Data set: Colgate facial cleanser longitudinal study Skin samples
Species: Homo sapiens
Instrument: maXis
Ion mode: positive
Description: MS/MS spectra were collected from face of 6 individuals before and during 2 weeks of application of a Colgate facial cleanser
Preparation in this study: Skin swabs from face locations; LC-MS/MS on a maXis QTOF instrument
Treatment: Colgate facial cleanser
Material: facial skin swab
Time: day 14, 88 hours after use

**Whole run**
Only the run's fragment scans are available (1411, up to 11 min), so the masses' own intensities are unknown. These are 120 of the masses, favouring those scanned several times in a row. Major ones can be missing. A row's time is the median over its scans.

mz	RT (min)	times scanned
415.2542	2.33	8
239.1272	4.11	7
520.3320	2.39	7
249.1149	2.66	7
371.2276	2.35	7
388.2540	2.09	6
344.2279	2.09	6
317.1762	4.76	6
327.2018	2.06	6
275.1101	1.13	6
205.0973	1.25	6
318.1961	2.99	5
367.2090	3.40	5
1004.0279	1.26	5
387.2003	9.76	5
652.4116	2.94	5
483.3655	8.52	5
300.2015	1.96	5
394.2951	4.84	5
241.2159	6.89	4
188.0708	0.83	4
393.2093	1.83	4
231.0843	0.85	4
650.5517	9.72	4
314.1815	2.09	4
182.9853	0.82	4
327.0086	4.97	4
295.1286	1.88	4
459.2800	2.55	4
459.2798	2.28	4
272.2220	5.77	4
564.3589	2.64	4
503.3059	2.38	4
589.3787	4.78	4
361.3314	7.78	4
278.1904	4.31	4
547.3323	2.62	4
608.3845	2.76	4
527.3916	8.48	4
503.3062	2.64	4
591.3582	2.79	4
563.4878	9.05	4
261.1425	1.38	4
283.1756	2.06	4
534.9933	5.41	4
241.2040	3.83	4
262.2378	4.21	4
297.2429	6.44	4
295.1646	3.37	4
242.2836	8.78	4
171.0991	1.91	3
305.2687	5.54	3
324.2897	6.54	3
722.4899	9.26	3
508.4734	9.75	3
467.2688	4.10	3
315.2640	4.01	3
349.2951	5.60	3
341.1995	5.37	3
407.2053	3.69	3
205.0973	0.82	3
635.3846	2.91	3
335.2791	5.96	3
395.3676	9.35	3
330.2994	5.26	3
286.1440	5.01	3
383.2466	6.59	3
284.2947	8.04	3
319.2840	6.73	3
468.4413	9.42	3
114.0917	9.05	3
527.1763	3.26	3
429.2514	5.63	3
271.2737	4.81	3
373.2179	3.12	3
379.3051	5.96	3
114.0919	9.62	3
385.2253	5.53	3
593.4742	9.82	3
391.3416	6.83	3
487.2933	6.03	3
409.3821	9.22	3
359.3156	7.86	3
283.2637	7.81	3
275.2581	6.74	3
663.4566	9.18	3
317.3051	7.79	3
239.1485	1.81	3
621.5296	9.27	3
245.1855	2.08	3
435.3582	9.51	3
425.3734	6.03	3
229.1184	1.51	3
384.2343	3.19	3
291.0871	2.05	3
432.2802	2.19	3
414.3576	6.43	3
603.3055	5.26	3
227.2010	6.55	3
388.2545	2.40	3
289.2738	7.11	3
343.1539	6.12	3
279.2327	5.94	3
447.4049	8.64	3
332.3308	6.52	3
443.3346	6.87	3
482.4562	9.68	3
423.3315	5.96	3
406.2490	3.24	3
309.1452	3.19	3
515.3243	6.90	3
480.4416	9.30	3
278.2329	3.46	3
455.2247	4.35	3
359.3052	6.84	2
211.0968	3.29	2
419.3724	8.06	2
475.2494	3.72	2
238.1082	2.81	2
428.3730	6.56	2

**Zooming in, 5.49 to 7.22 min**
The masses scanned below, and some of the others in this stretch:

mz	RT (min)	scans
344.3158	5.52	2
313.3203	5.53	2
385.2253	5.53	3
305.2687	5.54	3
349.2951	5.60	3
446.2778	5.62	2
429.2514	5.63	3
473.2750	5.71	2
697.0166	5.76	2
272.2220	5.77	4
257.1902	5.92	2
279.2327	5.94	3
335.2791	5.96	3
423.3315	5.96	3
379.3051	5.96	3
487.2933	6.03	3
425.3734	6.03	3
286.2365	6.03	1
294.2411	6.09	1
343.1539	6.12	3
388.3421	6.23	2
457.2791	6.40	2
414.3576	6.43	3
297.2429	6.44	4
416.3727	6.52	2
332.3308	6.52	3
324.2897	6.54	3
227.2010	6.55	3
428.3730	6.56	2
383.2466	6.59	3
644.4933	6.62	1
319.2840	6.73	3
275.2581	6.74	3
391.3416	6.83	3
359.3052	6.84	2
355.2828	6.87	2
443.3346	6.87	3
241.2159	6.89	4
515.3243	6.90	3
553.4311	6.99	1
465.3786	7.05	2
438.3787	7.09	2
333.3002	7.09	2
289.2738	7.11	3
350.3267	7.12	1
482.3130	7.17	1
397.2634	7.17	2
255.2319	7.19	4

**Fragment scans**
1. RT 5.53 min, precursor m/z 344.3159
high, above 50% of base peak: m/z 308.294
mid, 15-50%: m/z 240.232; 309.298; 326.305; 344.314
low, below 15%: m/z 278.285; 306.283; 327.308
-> Ion C20H42NO3+, likely [M+H]+ of C20H41NO3; structure open.
Peak formulas, by exact mass:
  m/z 344.314 C20H42NO3+ (precursor)
  m/z 326.305 C20H40NO2+ (H2O lost)
  m/z 308.294 C20H38NO+ (2 H2O lost)
  m/z 278.285 C19H36N+
  m/z 240.232 C15H30NO+ (C5H12O2 lost)

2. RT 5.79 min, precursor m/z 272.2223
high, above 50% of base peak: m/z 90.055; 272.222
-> Composition C15H30NO3+; not identified further. Class: Carboxylic acids and derivatives.
Peak formulas, by exact mass:
  m/z 272.222 C15H30NO3+ (precursor)
  m/z 90.055 C3H8NO2+ (C12H22O lost)

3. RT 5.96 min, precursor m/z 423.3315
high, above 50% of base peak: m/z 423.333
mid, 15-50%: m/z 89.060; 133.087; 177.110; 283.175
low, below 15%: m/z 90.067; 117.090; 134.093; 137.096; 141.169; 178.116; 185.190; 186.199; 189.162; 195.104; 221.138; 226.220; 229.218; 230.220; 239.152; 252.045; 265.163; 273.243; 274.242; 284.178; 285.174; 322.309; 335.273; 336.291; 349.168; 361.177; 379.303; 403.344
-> Ion C22H47O7+, likely [M+H]+ of C22H46O7; structure open. Class: Organooxygen compounds.
Ranked candidates for C22H46O7 [M+H]+:
  CCCCCCCCCCOCCOCCOCCOCCOCCOCCO (47%)
  CC(C)CCCCCCCOCCOCCOCCOCCOCCOCCO (4%)
  CCCCCC(CCC)COCCOCCOCCOCCOCCOCCO (4%)
  none of these (45%)
Peak formulas, by exact mass:
  m/z 423.333 C22H47O7+ (precursor)
  m/z 379.303 C20H43O6+ (C2H4O lost)
  m/z 283.175 C12H27O7+ (C10H20 lost)
  m/z 273.243 C16H33O3+ (C6H14O4 lost)
  m/z 265.163 C12H25O6+ (C10H22O lost)
  m/z 221.138 C10H21O5+
  m/z 185.190 C12H25O+
  m/z 137.096 C9H13O+
  m/z 133.087 C6H13O3+
  m/z 117.090 C6H13O2+
  m/z 89.060 C4H9O2+

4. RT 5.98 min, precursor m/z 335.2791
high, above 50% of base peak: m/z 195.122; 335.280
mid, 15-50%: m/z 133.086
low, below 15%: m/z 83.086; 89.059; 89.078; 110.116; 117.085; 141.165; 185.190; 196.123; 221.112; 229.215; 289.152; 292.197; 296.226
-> Ion C18H39O5+, likely [M+H]+ of C18H38O5; structure open. Class: Organooxygen compounds.
Ranked candidates for C18H38O5 [M+H]+:
  2-[2-[2-(2-decoxyethoxy)ethoxy]ethoxy]ethanol, CCCCCCCCCCOCCOCCOCCOCCO (46%)
  2-[2-[2-[2-(2-methylnonoxy)ethoxy]ethoxy]ethoxy]ethanol, CCCCCCCC(C)COCCOCCOCCOCCO (7%)
  2-[2-[2-[2-(3-methylnonoxy)ethoxy]ethoxy]ethoxy]ethanol, CCCCCCC(C)CCOCCOCCOCCOCCO (5%)
  2-[2-[2-[2-(2-ethyloctoxy)ethoxy]ethoxy]ethoxy]ethanol, CCCCCCC(CC)COCCOCCOCCOCCO (3%)
  2-[2-[2-[2-(4-methylnonoxy)ethoxy]ethoxy]ethoxy]ethanol, CCCCCC(C)CCCOCCOCCOCCOCCO (3%)
  none of these (36%)
Peak formulas, by exact mass:
  m/z 335.280 C18H39O5+ (precursor)
  m/z 229.215 C14H29O2+ (C4H10O3 lost)
  m/z 195.122 C8H19O5+ (C10H20 lost)
  m/z 185.190 C12H25O+ (C6H14O4 lost)
  m/z 83.086 C6H11+

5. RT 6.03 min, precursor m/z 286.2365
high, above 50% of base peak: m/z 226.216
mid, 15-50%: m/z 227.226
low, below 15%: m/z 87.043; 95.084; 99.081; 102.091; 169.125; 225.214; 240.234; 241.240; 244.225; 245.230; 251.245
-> Ion C16H32NO3+, likely [M+H]+ of C16H31NO3; structure open.
Peak formulas, by exact mass:
  m/z 226.216 C14H28NO+ (C2H4O2 lost)
  m/z 102.091 C5H12NO+ (C11H20O2 lost)
  m/z 99.081 C6H11O+ (C10H21NO2 lost)
  m/z 95.084 C7H11+ (C9H21NO3 lost)
  m/z 87.043 C4H7O2+ (C12H25NO lost)

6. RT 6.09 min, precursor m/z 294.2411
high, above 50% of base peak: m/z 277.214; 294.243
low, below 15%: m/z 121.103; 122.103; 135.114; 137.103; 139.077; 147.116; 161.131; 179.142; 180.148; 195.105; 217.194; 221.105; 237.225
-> Composition C18H32NO2+; not identified further.
Peak formulas, by exact mass:
  m/z 294.243 C18H32NO2+ (precursor)
  m/z 277.214 C18H29O2+ (NH3 lost)
  m/z 217.194 C16H25+ (C2H7NO2 lost)
  m/z 179.142 C12H19O+ (C6H13NO lost)
  m/z 161.131 C12H17+ (C6H15NO2 lost)
  m/z 147.116 C11H15+ (C7H17NO2 lost)

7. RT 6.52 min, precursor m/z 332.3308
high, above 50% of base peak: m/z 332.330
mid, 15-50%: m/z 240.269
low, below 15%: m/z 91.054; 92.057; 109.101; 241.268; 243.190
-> Benzyl-dimethyl-tetradecylammonium, CCCCCCCCCCCCCC[N+](C)(C)Cc1ccccc1 or a close isomer (C23H42N, [M]+). Class: Benzene and substituted derivatives.
Peak formulas, by exact mass:
  m/z 332.330 C23H42N+ (precursor)
  m/z 240.269 C16H34N+ (C7H8 lost)
  m/z 109.101 C8H13+
  m/z 91.054 C7H7+

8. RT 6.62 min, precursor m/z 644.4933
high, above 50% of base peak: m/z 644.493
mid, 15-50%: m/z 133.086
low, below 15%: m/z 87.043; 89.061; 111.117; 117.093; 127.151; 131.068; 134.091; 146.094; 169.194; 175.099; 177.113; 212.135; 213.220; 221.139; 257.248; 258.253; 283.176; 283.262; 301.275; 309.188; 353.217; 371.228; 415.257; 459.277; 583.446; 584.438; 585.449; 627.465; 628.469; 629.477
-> Composition C32H70NO11+; not identified further.
Peak formulas, by exact mass:
  m/z 644.493 C32H70NO11+ (precursor)
  m/z 627.465 C32H67O11+ (NH3 lost)
  m/z 584.438 C29H62NO10+ (C3H8O lost)
  m/z 459.277 C20H43O11+ (C12H27N lost)
  m/z 371.228 C16H35O9+
  m/z 353.217 C16H33O8+
  m/z 283.262 C18H35O2+
  m/z 283.176 C12H27O7+
  m/z 257.248 C16H33O2+
  m/z 221.139 C10H21O5+
  m/z 213.220 C14H29O+
  m/z 169.194 C12H25+
  m/z 133.086 C6H13O3+
  m/z 111.117 C8H15+
  m/z 89.061 C4H9O2+
  m/z 87.043 C4H7O2+

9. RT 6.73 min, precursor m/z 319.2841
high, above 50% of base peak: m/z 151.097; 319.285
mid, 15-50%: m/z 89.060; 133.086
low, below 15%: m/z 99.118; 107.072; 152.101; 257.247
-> Composition C18H39O4+; not identified further. Class: Organooxygen compounds.
Peak formulas, by exact mass:
  m/z 319.285 C18H39O4+ (precursor)
  m/z 257.247 C16H33O2+ (C2H6O2 lost)
  m/z 151.097 C6H15O4+ (C12H24 lost)
  m/z 99.118 C7H15+

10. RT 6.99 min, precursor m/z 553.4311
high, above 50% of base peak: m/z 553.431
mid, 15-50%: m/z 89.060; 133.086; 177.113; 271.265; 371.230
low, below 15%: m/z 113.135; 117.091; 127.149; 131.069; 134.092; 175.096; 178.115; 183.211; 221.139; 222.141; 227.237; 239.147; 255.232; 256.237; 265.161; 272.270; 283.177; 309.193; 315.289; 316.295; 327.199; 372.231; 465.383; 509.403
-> Ion C29H61O9+, likely [M+H]+ of C29H60O9; structure open. Class: Organooxygen compounds.
Peak formulas, by exact mass:
  m/z 553.431 C29H61O9+ (precursor)
  m/z 509.403 C27H57O8+ (C2H4O lost)
  m/z 371.230 C16H35O9+ (C13H26 lost)
  m/z 327.199 C14H31O8+
  m/z 315.289 C19H39O3+
  m/z 283.177 C12H27O7+
  m/z 271.265 C17H35O2+
  m/z 255.232 C16H31O2+
  m/z 239.147 C10H23O6+
  m/z 227.237 C15H31O+
  m/z 221.139 C10H21O5+
  m/z 183.211 C13H27+
  m/z 177.113 C8H17O4+
  m/z 175.096 C8H15O4+
  m/z 133.086 C6H13O3+
  m/z 131.069 C6H11O3+
  m/z 117.091 C6H13O2+
  m/z 89.060 C4H9O2+

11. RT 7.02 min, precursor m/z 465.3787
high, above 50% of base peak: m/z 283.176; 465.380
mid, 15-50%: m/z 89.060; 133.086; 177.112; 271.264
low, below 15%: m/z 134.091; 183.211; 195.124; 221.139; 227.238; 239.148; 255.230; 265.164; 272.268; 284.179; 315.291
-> Ion C25H53O7+, likely [M+H]+ of C25H52O7; structure open.
Ranked candidates for C25H52O7 [M+H]+:
  CCCCCCCCCCCCCOCCOCCOCCOCCOCCOCCO (34%)
  CC(C)CCCCCCCCCCOCCOCCOCCOCCOCCOCCO (13%)
  none of these (53%)
Peak formulas, by exact mass:
  m/z 465.380 C25H53O7+ (precursor)
  m/z 315.291 C19H39O3+ (C6H14O4 lost)
  m/z 283.176 C12H27O7+ (C13H26 lost)
  m/z 271.264 C17H35O2+ (C8H18O5 lost)
  m/z 265.164 C12H25O6+
  m/z 255.230 C16H31O2+
  m/z 239.148 C10H23O6+
  m/z 227.238 C15H31O+
  m/z 195.124 C8H19O5+
  m/z 183.211 C13H27+

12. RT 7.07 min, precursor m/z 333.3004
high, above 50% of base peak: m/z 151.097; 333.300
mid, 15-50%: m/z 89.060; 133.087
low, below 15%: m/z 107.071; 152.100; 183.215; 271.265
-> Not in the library, but it fragments like Triethylene Glycol Monododecyl Ether (CCCCCCCCCCCCOCCOCCOCCO) offset by +14.0157 = +CH2. Likely C19H40O4, observed as [M+H]+. Suggests one more CH2 (methylated form or homolog). The formula is firmer than the structure.
Peak formulas, by exact mass:
  m/z 333.300 C19H41O4+ (precursor)
  m/z 151.097 C6H15O4+ (C13H26 lost)
  m/z 107.071 C4H11O3+

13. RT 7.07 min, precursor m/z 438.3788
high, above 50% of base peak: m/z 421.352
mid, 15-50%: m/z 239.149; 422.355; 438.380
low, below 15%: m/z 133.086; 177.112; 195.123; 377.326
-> Ion C23H52NO6+, likely [M+NH4]+ of C23H48O6; structure open. Class: Organooxygen compounds.
Ranked candidates for C23H48O6 [M+NH4]+:
  2-[2-[2-[2-(2-tridecoxyethoxy)ethoxy]ethoxy]ethoxy]ethanol, CCCCCCCCCCCCCOCCOCCOCCOCCOCCO (37%)
  CCCCCCCCCCC(C)COCCOCCOCCOCCOCCO (in silico) (3%)
  none of these (60%)
Peak formulas, by exact mass:
  m/z 438.380 C23H52NO6+ (precursor)
  m/z 421.352 C23H49O6+ (NH3 lost)
  m/z 377.326 C21H45O5+ (C2H7NO lost)
  m/z 239.149 C10H23O6+ (C13H29N lost)
  m/z 195.123 C8H19O5+

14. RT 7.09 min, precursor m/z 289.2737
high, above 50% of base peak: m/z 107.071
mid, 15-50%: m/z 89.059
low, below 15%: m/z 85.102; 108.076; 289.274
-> Ion C17H37O3+, likely [M+H]+ of C17H36O3; structure open.
Ranked candidates for C17H36O3 [M+H]+:
  2-(2-tridecoxyethoxy)ethanol, CCCCCCCCCCCCCOCCOCCO (39%)
  2-[2-(11-methyldodecoxy)ethoxy]ethanol, CC(C)CCCCCCCCCCOCCOCCO (4%)
  none of these (57%)
Peak formulas, by exact mass:
  m/z 289.274 C17H37O3+ (precursor)
  m/z 107.071 C4H11O3+ (C13H26 lost)
  m/z 85.102 C6H13+

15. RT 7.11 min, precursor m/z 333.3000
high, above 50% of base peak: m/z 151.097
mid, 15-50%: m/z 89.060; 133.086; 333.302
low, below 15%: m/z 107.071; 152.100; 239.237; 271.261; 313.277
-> Ion C19H41O4+, likely [M+H]+ of C19H40O4; structure open.
Ranked candidates for C19H40O4 [M+H]+:
  2-[2-(2-tridecoxyethoxy)ethoxy]ethanol, CCCCCCCCCCCCCOCCOCCOCCO (43%)
  none of these (57%)
Peak formulas, by exact mass:
  m/z 333.302 C19H41O4+ (precursor)
  m/z 271.261 C17H35O2+ (C2H6O2 lost)
  m/z 239.237 C16H31O+
  m/z 151.097 C6H15O4+ (C13H26 lost)
  m/z 107.071 C4H11O3+

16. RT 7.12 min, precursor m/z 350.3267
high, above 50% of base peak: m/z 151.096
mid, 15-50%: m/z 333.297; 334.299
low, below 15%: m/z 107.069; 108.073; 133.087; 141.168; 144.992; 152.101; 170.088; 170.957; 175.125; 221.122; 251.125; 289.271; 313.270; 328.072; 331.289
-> Comes out with scan 12, and together they fit one molecule, C19H40O4, as [M+H]+ there and [M+NH4]+ here. The ion is then C19H44NO4+.
Peak formulas, by exact mass:
  m/z 333.297 C19H41O4+ (NH3 lost)
  m/z 289.271 C17H37O3+ (C2H7NO lost)
  m/z 151.096 C6H15O4+ (C13H29N lost)
  m/z 107.069 C4H11O3+

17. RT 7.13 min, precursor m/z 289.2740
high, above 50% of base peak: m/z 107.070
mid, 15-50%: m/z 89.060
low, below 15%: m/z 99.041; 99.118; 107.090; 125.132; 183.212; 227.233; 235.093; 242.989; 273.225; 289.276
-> Ion C17H37O3+, likely [M+H]+ of C17H36O3; structure open.
Ranked candidates for C17H36O3 [M+H]+:
  2-(2-tridecoxyethoxy)ethanol, CCCCCCCCCCCCCOCCOCCO (39%)
  2-[2-(11-methyldodecoxy)ethoxy]ethanol, CC(C)CCCCCCCCCCOCCOCCO (4%)
  none of these (57%)
Peak formulas, by exact mass:
  m/z 289.276 C17H37O3+ (precursor)
  m/z 183.212 C13H27+ (C4H10O3 lost)
  m/z 125.132 C9H17+
  m/z 107.070 C4H11O3+ (C13H26 lost)

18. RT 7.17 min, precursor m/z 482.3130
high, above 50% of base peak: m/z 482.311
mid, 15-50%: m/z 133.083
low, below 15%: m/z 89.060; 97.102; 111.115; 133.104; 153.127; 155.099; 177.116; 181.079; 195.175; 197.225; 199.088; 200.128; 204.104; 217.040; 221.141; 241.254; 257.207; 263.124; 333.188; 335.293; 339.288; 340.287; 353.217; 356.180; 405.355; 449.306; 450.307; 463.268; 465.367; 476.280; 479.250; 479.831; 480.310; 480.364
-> Ion formula probably C23H48NO7S+. Another ion of the same compound would help confirm this.

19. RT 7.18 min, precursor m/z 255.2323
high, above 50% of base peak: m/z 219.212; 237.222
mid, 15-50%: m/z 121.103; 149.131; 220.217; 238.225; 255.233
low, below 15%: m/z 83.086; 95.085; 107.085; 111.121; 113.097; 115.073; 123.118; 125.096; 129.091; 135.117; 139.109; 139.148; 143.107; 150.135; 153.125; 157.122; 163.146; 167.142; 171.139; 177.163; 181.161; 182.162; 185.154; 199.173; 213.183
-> Composition C16H31O2+; not identified further.
Peak formulas, by exact mass:
  m/z 255.233 C16H31O2+ (precursor)
  m/z 237.222 C16H29O+ (H2O lost)
  m/z 219.212 C16H27+ (2 H2O lost)
  m/z 213.183 C13H25O2+ (C3H6 lost)
  m/z 185.154 C11H21O2+ (C5H10 lost)
  m/z 177.163 C13H21+
  m/z 171.139 C10H19O2+ (C6H12 lost)
  m/z 167.142 C11H19O+ (C5H12O lost)
  m/z 157.122 C9H17O2+ (C7H14 lost)
  m/z 143.107 C8H15O2+ (C8H16 lost)
  m/z 139.148 C10H19+ (C6H12O2 lost)
  m/z 135.117 C10H15+
  m/z 129.091 C7H13O2+ (C9H18 lost)
  m/z 125.096 C8H13O+ (C8H18O lost)
  m/z 107.085 C8H11+
  m/z 95.085 C7H11+ (C9H20O2 lost)
  m/z 83.086 C6H11+ (C10H20O2 lost)

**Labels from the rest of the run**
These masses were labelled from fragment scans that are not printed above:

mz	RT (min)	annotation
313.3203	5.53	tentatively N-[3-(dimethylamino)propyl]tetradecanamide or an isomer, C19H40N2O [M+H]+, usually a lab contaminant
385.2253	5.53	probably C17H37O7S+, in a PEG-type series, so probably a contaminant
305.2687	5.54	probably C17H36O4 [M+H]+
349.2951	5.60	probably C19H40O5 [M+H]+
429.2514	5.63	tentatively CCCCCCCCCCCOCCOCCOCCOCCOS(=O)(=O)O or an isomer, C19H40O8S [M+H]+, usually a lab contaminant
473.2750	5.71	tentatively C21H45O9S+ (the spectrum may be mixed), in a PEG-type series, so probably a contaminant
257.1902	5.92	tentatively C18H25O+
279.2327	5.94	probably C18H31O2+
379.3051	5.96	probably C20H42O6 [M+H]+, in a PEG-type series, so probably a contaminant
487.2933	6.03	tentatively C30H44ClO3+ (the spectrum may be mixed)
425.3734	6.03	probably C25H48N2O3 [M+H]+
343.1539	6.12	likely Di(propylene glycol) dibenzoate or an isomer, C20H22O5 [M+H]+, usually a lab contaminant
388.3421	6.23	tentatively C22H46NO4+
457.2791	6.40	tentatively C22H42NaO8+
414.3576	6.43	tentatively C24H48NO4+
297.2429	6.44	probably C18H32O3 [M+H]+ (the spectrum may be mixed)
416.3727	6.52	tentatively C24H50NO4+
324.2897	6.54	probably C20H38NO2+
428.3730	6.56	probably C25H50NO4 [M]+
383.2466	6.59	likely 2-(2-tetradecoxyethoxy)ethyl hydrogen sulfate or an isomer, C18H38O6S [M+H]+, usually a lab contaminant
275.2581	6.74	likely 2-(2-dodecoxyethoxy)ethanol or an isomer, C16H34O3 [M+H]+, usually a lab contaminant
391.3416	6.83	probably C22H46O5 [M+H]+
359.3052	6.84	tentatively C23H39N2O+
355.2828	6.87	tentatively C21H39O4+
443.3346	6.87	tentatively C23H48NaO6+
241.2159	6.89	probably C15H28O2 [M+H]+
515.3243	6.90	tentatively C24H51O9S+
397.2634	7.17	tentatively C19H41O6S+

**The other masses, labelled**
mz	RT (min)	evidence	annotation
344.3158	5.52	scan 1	probably C20H41NO3 [M+H]+
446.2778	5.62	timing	probably [M+NH4]+ of the molecule that gives 429.2514 (tentatively CCCCCCCCCCCOCCOCCOCCOCCOS(=O)(=O)O or an isomer), usually a lab contaminant
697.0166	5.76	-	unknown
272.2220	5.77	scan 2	C15H30NO3+
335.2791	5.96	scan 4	probably C18H38O5 [M+H]+, in a PEG-type series, so probably a contaminant
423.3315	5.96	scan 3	probably C22H46O7 [M+H]+, in a PEG-type series, so probably a contaminant
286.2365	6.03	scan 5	probably C16H31NO3 [M+H]+
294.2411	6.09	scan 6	C18H32NO2+
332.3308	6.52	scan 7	Benzyl-dimethyl-tetradecylammonium or an isomer, C23H42N [M]+, usually a lab contaminant
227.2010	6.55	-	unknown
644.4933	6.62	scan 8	C32H70NO11+
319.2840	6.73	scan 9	C18H39O4+
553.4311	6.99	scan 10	probably C29H60O9 [M+H]+, in a PEG-type series, so probably a contaminant
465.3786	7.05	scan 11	probably C25H52O7 [M+H]+, in a PEG-type series, so probably a contaminant
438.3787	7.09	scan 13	probably C23H48O6 [M+NH4]+
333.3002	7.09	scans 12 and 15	probably C19H40O4 [M+H]+, in a PEG-type series, so probably a contaminant
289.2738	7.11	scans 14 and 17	probably C17H36O3 [M+H]+, in a PEG-type series, so probably a contaminant
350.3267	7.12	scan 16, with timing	probably [M+NH4]+ of the molecule that gives 333.3002 (C19H40O4), in a PEG-type series, so probably a contaminant
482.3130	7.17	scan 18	tentatively C23H48NO7S+
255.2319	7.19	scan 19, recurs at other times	C16H31O2+ (perhaps background, or a peak's tail)

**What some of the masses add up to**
- At 5.63 min, 2 masses probably come from one molecule, tentatively CCCCCCCCCCCOCCOCCOCCOCCOS(=O)(=O)O or an isomer (C19H40O8S), usually a lab contaminant: 429.2514 [M+H]+ and 446.2778 [M+NH4]+.
- At 7.09 min, 2 masses probably come from one molecule, C19H40O4, in a PEG-type series, so probably a contaminant: 333.3002 [M+H]+ and 350.3267 [M+NH4]+.